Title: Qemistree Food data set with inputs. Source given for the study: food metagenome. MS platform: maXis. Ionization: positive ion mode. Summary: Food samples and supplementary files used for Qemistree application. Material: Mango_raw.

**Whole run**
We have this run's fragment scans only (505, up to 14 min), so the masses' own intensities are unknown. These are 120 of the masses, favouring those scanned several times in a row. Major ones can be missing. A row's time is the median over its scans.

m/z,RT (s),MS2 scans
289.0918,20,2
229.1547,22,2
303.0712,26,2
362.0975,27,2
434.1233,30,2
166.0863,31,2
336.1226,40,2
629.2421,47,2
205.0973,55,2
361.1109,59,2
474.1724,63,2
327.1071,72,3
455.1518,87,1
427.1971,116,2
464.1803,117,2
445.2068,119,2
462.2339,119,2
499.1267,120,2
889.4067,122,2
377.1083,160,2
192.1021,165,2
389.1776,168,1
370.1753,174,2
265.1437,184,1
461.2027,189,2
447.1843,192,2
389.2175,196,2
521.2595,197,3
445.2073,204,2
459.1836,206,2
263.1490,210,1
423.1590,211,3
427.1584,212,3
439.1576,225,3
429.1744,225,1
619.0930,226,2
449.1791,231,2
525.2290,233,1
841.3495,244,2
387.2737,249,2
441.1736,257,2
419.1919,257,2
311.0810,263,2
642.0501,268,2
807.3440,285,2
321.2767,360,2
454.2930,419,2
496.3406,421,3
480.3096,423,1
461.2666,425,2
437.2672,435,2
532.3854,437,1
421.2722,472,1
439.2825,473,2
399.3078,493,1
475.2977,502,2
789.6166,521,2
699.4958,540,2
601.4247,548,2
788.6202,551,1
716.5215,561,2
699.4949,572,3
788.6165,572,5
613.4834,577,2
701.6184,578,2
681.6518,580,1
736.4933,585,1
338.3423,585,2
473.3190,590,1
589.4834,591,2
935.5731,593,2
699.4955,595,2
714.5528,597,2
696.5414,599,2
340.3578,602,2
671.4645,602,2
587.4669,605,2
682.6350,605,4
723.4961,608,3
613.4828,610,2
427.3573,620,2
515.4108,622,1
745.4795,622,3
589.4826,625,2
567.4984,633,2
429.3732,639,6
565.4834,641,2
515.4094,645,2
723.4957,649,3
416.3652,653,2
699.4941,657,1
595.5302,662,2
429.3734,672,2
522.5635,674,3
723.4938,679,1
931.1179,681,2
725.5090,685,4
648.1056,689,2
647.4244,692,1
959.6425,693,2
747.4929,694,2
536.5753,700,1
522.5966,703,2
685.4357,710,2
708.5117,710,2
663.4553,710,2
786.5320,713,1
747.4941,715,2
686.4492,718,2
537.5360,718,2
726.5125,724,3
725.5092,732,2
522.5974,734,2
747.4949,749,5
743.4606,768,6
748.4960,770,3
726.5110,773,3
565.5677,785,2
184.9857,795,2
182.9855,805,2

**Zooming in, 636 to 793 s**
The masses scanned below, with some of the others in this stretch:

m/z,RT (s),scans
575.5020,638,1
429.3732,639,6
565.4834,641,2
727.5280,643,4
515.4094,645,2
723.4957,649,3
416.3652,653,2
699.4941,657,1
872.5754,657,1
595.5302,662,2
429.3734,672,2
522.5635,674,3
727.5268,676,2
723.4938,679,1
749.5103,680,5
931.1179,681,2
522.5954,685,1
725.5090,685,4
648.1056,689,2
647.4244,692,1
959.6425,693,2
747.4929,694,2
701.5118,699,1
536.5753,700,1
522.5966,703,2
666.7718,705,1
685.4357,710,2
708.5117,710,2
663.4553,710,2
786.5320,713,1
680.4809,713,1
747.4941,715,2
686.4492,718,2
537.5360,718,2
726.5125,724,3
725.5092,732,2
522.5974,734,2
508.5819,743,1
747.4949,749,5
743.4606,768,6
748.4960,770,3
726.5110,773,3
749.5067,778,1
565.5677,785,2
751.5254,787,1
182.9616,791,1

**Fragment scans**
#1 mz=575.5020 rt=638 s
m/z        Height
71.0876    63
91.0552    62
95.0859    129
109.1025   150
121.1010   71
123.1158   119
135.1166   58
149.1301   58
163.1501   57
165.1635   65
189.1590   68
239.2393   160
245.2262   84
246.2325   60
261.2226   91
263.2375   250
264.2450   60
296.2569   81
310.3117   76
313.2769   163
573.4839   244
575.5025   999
Ion formula probably C37H67O4+. This scan alone may not settle the call.

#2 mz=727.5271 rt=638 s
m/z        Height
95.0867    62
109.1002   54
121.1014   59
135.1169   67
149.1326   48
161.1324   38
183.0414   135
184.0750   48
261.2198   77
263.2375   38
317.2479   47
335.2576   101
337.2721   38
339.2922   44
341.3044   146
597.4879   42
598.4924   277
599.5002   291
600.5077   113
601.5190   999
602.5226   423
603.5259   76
Ion C41H76O8P+, likely [M+H]+ of C41H75O8P; structure open. Confidence 0.94. Likely class: Glycerophospholipids.
Annotated peaks:
601.5190: C39H69O4+
341.3044: C21H41O3+
335.2576: C21H35O3+
317.2479: C21H33O2+
183.0414: C5H12O5P+
149.1326: C11H17+
135.1169: C10H15+
121.1014: C9H13+

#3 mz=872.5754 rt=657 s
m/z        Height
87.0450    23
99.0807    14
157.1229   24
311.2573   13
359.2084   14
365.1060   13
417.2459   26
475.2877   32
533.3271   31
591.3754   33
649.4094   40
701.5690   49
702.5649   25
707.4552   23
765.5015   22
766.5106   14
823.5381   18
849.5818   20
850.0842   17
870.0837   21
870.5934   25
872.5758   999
By mass alone: 157.1229 C9H17O2+, 99.0807 C6H11O+.

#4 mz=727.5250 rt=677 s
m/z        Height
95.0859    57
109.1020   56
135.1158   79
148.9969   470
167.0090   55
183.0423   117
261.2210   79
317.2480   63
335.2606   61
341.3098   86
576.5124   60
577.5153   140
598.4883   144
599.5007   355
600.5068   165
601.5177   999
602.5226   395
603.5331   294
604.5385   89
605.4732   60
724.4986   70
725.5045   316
Ion formula probably C41H76O8P+. This ion alone may not settle the call.

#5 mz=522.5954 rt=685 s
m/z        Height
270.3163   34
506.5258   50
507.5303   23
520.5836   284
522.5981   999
Likely inorganic or metal-containing ion. Confidence 0.65.

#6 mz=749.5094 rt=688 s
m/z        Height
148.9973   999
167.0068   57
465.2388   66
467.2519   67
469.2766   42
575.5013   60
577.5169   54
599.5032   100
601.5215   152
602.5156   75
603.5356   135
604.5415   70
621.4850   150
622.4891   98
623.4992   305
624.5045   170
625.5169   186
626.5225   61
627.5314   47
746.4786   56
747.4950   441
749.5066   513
Ion C41H75NaO8P+, likely [M+Na]+ of C41H75O8P; structure open. Confidence 0.95.
Annotated peaks:
749.5066: C41H75NaO8P+ (precursor)
627.5314: C39H72NaO4+
625.5169: C39H70NaO4+
603.5356: C39H71O4+
601.5215: C39H69O4+
577.5169: C35H70NaO4+
575.5013: C35H68NaO4+
467.2519: C23H41NaO6P+
465.2388: C23H39NaO6P+
148.9973: C2H7NaO4P+

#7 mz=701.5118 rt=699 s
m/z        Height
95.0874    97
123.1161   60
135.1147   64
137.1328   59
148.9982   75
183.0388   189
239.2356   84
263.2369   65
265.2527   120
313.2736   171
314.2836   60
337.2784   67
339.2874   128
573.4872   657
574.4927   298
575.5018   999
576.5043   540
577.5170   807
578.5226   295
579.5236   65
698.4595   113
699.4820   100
Ion C39H74O8P+, likely [M+H]+ of C39H73O8P; structure open. Confidence 0.96.
Annotated peaks:
575.5018: C37H67O4+
573.4872: C37H65O4+
313.2736: C19H37O3+
265.2527: C18H33O+
263.2369: C18H31O+
137.1328: C10H17+
123.1161: C9H15+

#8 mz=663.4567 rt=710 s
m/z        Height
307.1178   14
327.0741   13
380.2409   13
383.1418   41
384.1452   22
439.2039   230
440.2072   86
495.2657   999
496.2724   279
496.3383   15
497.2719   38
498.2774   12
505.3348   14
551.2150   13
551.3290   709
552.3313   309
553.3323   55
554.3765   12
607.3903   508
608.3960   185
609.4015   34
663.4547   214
C42H63O4P, seen as [M+H]+. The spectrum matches Tris(2,4-di-tert-butylphenyl)phosphate, CC(C)(C)c1ccc(OP(=O)(Oc2ccc(C(C)(C)C)cc2C(C)(C)C)Oc2ccc(C(C)(C)C)cc2C(C)(C)C)c(C(C)(C)C)c1 (MSI level 2). No standard was run, so an isomer is possible.
Annotated peaks:
663.4547: C42H64O4P+ (precursor)
607.3903: C38H56O4P+
551.3290: C34H48O4P+
496.2724: C30H41O4P+•
495.2657: C30H40O4P+
439.2039: C26H32O4P+
383.1418: C22H24O4P+

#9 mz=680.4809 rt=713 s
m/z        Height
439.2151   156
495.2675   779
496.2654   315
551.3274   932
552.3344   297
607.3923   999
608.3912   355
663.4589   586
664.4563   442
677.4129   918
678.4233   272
Appears at about the same time as scan 8, and the two masses fit one molecule, C42H63O4P, as [M+H]+ there and [M+NH4]+ here. The ion is then C42H67NO4P+.

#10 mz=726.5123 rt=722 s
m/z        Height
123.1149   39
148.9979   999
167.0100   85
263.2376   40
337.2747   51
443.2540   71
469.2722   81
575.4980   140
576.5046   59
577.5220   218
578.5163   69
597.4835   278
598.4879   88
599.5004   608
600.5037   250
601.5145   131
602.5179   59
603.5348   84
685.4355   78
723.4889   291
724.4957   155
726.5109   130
Ion formula probably C38H73NNaO10+. This spectrum alone may not be enough to confirm it.

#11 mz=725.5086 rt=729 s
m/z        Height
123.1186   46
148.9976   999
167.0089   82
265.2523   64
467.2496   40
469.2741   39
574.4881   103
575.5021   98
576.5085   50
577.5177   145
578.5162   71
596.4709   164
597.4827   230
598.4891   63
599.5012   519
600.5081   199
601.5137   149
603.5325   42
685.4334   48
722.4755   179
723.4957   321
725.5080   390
Ion C39H75NaO8P+, likely [M+Na]+ of C39H75O8P; structure open. Confidence 0.96.
Annotated peaks:
725.5080: C39H75NaO8P+ (precursor)
603.5325: C37H72NaO4+
599.5012: C37H68NaO4+
265.2523: C18H33O+
167.0089: C2H9NaO5P+
148.9976: C2H7NaO4P+

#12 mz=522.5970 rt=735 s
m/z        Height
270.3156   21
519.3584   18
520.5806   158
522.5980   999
The ion is C36H76N+.

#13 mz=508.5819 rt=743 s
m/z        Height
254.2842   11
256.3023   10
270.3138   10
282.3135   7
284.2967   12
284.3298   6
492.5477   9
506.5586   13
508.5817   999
Ion formula probably C35H74N+. This scan alone may not settle the call.

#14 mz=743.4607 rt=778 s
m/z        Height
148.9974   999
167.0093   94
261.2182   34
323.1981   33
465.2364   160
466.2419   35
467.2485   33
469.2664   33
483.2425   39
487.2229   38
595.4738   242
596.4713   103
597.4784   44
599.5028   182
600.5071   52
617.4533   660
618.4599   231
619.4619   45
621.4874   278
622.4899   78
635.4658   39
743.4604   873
Tentatively CCC=CCC=CCC=CCCCCCCCC(=O)OCC(COP(=O)(O)OCC)OC(=O)CCCCCCCC=CCC=CCC=CCC or a related isomer (C41H69O8P, [M+Na]+). Confidence 0.52. Likely class: Glycerophospholipids.
Annotated peaks:
743.4604: C41H69NaO8P+ (precursor)
621.4874: C39H66NaO4+
595.4738: C39H63O4+
465.2364: C23H39NaO6P+
148.9974: C2H7NaO4P+

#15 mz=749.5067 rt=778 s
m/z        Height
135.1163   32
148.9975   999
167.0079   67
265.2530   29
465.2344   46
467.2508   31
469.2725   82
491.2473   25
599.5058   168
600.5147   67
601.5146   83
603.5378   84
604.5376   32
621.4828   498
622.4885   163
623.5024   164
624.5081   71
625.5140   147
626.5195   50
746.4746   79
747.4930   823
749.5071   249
Ion C41H75NaO8P+, likely [M+Na]+ of C41H75O8P; structure open.

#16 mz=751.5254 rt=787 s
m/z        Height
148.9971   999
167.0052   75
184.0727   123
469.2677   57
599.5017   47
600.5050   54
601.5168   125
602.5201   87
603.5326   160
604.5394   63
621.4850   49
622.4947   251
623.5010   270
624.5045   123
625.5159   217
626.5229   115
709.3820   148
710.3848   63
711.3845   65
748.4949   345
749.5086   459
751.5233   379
Ion C41H77NaO8P+, likely [M+Na]+ of C41H77O8P; structure open. Confidence 0.95.
Annotated peaks:
751.5233: C41H77NaO8P+ (precursor)
626.5229: C39H71NaO4+•
603.5326: C37H72NaO4+
601.5168: C37H70NaO4+
469.2677: C23H43NaO6P+
148.9971: C2H7NaO4P+

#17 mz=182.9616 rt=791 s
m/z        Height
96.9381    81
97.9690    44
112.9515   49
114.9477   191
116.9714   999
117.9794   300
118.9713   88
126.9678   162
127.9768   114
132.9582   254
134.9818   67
Likely inorganic or metal-containing ion. Confidence 0.80.

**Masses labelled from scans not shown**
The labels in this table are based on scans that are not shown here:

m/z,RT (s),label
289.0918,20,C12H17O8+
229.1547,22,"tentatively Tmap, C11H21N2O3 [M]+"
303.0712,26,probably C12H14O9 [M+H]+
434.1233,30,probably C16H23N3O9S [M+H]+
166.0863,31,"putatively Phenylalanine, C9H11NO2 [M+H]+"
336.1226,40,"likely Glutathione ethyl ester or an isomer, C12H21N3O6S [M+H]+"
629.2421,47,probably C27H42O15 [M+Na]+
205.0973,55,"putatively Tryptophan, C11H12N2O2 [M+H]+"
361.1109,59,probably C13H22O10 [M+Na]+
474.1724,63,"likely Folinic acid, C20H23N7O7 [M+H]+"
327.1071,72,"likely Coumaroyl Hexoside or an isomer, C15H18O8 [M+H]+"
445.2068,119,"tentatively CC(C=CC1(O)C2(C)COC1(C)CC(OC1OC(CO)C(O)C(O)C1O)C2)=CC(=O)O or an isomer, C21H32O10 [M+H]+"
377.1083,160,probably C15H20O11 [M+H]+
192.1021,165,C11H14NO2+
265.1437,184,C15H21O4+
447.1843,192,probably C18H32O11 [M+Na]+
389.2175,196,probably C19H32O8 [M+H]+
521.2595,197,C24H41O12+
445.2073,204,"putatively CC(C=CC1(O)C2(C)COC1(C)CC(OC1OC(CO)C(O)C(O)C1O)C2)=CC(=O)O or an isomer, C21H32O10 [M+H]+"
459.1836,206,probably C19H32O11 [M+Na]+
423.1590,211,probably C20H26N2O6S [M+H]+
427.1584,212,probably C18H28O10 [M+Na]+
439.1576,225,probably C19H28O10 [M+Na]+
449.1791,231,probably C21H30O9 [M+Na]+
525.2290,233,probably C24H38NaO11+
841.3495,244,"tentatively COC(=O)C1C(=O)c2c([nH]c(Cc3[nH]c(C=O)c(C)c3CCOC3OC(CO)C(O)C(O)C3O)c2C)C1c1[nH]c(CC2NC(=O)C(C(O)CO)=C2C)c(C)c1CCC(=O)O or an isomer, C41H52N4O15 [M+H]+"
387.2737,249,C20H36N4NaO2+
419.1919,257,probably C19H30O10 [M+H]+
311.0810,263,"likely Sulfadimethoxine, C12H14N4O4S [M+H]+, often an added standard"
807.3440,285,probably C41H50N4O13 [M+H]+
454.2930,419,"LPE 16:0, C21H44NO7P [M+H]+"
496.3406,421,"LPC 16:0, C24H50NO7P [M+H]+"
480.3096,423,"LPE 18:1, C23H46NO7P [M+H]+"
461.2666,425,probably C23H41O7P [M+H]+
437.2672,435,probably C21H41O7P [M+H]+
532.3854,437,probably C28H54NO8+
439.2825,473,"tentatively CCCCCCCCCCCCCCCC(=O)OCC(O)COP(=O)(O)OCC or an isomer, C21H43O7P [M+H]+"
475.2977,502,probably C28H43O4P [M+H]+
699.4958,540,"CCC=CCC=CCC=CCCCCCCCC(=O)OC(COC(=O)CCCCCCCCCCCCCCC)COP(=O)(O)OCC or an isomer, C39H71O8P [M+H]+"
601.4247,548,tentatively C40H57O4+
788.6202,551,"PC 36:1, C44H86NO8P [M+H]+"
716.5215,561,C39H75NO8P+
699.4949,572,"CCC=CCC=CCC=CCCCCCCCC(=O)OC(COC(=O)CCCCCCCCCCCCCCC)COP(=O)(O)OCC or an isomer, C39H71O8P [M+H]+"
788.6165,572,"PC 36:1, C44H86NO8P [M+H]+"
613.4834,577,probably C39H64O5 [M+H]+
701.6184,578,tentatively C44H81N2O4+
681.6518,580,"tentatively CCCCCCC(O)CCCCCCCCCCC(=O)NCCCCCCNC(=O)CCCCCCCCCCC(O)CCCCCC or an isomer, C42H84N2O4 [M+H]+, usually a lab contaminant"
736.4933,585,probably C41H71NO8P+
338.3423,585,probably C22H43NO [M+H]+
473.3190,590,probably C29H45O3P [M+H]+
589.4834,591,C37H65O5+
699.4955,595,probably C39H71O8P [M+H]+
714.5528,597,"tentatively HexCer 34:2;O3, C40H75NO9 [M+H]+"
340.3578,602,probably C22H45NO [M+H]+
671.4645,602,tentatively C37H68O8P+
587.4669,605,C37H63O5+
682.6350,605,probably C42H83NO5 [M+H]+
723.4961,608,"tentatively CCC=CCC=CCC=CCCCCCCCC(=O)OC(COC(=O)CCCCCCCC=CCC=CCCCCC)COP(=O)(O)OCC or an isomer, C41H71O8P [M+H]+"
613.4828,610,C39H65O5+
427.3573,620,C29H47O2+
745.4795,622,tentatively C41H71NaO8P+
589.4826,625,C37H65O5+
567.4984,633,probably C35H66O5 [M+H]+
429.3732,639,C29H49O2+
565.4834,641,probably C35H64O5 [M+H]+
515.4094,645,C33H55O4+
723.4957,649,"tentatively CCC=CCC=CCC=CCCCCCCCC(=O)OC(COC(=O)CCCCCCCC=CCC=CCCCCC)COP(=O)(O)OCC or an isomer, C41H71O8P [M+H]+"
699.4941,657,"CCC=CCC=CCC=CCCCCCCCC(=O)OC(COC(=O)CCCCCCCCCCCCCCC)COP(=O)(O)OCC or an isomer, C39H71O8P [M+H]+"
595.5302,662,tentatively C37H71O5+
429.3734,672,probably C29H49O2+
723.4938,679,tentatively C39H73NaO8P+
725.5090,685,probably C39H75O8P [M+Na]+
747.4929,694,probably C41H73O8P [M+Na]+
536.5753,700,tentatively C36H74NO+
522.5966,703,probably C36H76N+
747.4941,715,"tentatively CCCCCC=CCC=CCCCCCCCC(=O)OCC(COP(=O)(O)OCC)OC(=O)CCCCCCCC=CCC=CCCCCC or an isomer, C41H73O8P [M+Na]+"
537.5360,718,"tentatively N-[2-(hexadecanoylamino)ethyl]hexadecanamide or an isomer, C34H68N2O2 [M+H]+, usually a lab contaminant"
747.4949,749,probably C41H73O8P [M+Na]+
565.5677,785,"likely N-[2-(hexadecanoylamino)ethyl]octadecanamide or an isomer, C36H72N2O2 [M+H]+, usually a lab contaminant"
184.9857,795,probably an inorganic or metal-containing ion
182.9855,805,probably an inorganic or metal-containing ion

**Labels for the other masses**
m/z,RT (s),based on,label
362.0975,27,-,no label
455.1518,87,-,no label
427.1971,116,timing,probably [M+H-H2O]+ of the molecule that gives 445.2068 (C21H32O10)
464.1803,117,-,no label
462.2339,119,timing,probably [M+NH4]+ of the molecule that gives 445.2068 (C21H32O10)
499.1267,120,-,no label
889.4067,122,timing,probably [2M+H]+ of the molecule that gives 445.2068 (C21H32O10)
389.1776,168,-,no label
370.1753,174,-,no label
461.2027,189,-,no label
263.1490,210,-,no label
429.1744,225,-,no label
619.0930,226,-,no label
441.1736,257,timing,probably [M+Na]+ of the molecule that gives 419.1919 (C19H30O10)
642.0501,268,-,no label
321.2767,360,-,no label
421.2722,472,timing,probably [M+H-H2O]+ of the molecule that gives 439.2825 (tentatively CCCCCCCCCCCCCCCC(=O)OCC(O)COP(=O)(O)OCC or an isomer)
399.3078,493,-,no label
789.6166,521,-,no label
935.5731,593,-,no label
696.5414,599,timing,probably [M+H-H2O]+ of the molecule that gives 714.5528 (tentatively HexCer 34:2;O3)
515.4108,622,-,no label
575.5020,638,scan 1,tentatively C37H67O4+
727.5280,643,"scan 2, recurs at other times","probably C41H75O8P [M+H]+ (perhaps background, or a peak's tail)"
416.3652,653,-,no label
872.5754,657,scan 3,no label
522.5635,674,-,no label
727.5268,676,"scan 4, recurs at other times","tentatively C41H76O8P+ (perhaps background, or a peak's tail)"
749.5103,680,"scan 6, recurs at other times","probably C41H75O8P [M+Na]+ (perhaps background, or a peak's tail)"
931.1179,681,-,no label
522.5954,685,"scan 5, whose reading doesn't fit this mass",no label
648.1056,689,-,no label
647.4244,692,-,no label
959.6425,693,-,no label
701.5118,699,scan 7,probably C39H73O8P [M+H]+
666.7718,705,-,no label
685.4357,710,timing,"probably [M+Na]+ of the molecule that gives 663.4553 (putatively Tris(2,4-di-tert-butylphenyl)phosphate), usually a lab contaminant"
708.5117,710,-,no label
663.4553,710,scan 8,"putatively Tris(2,4-di-tert-butylphenyl)phosphate, C42H63O4P [M+H]+, usually a lab contaminant"
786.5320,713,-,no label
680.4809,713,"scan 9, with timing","probably [M+NH4]+ of the molecule that gives 663.4553 (putatively Tris(2,4-di-tert-butylphenyl)phosphate), usually a lab contaminant"
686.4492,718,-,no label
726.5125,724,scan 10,tentatively C38H73NNaO10+
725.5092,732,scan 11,probably C39H75O8P [M+Na]+
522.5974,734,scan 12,probably C36H76N+
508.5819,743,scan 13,tentatively C35H74N+
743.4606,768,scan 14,"tentatively CCC=CCC=CCC=CCCCCCCCC(=O)OCC(COP(=O)(O)OCC)OC(=O)CCCCCCCC=CCC=CCC=CCC or an isomer, C41H69O8P [M+Na]+"
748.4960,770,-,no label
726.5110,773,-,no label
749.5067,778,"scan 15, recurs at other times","probably C41H75O8P [M+Na]+ (perhaps background, or a peak's tail)"
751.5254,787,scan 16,probably C41H77O8P [M+Na]+
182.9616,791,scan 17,probably an inorganic or metal-containing ion

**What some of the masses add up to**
- At 119 s, 4 masses probably come from one molecule, tentatively CC(C=CC1(O)C2(C)COC1(C)CC(OC1OC(CO)C(O)C(O)C1O)C2)=CC(=O)O or an isomer (C21H32O10): 445.2068 [M+H]+, 462.2339 [M+NH4]+, 427.1971 [M+H-H2O]+ and 889.4067 [2M+H]+.
- At 257 s, 2 masses probably come from one molecule, C19H30O10: 419.1919 [M+H]+ and 441.1736 [M+Na]+.
- At 473 s, 2 masses probably come from one molecule, tentatively CCCCCCCCCCCCCCCC(=O)OCC(O)COP(=O)(O)OCC or an isomer (C21H43O7P): 439.2825 [M+H]+ and 421.2722 [M+H-H2O]+.
- At 597 s, 2 masses probably come from one molecule, tentatively HexCer 34:2;O3 (C40H75NO9): 714.5528 [M+H]+ and 696.5414 [M+H-H2O]+.
- At 710 s, 3 masses probably come from one molecule, putatively Tris(2,4-di-tert-butylphenyl)phosphate (C42H63O4P), usually a lab contaminant: 663.4553 [M+H]+, 685.4357 [M+Na]+ and 680.4809 [M+NH4]+.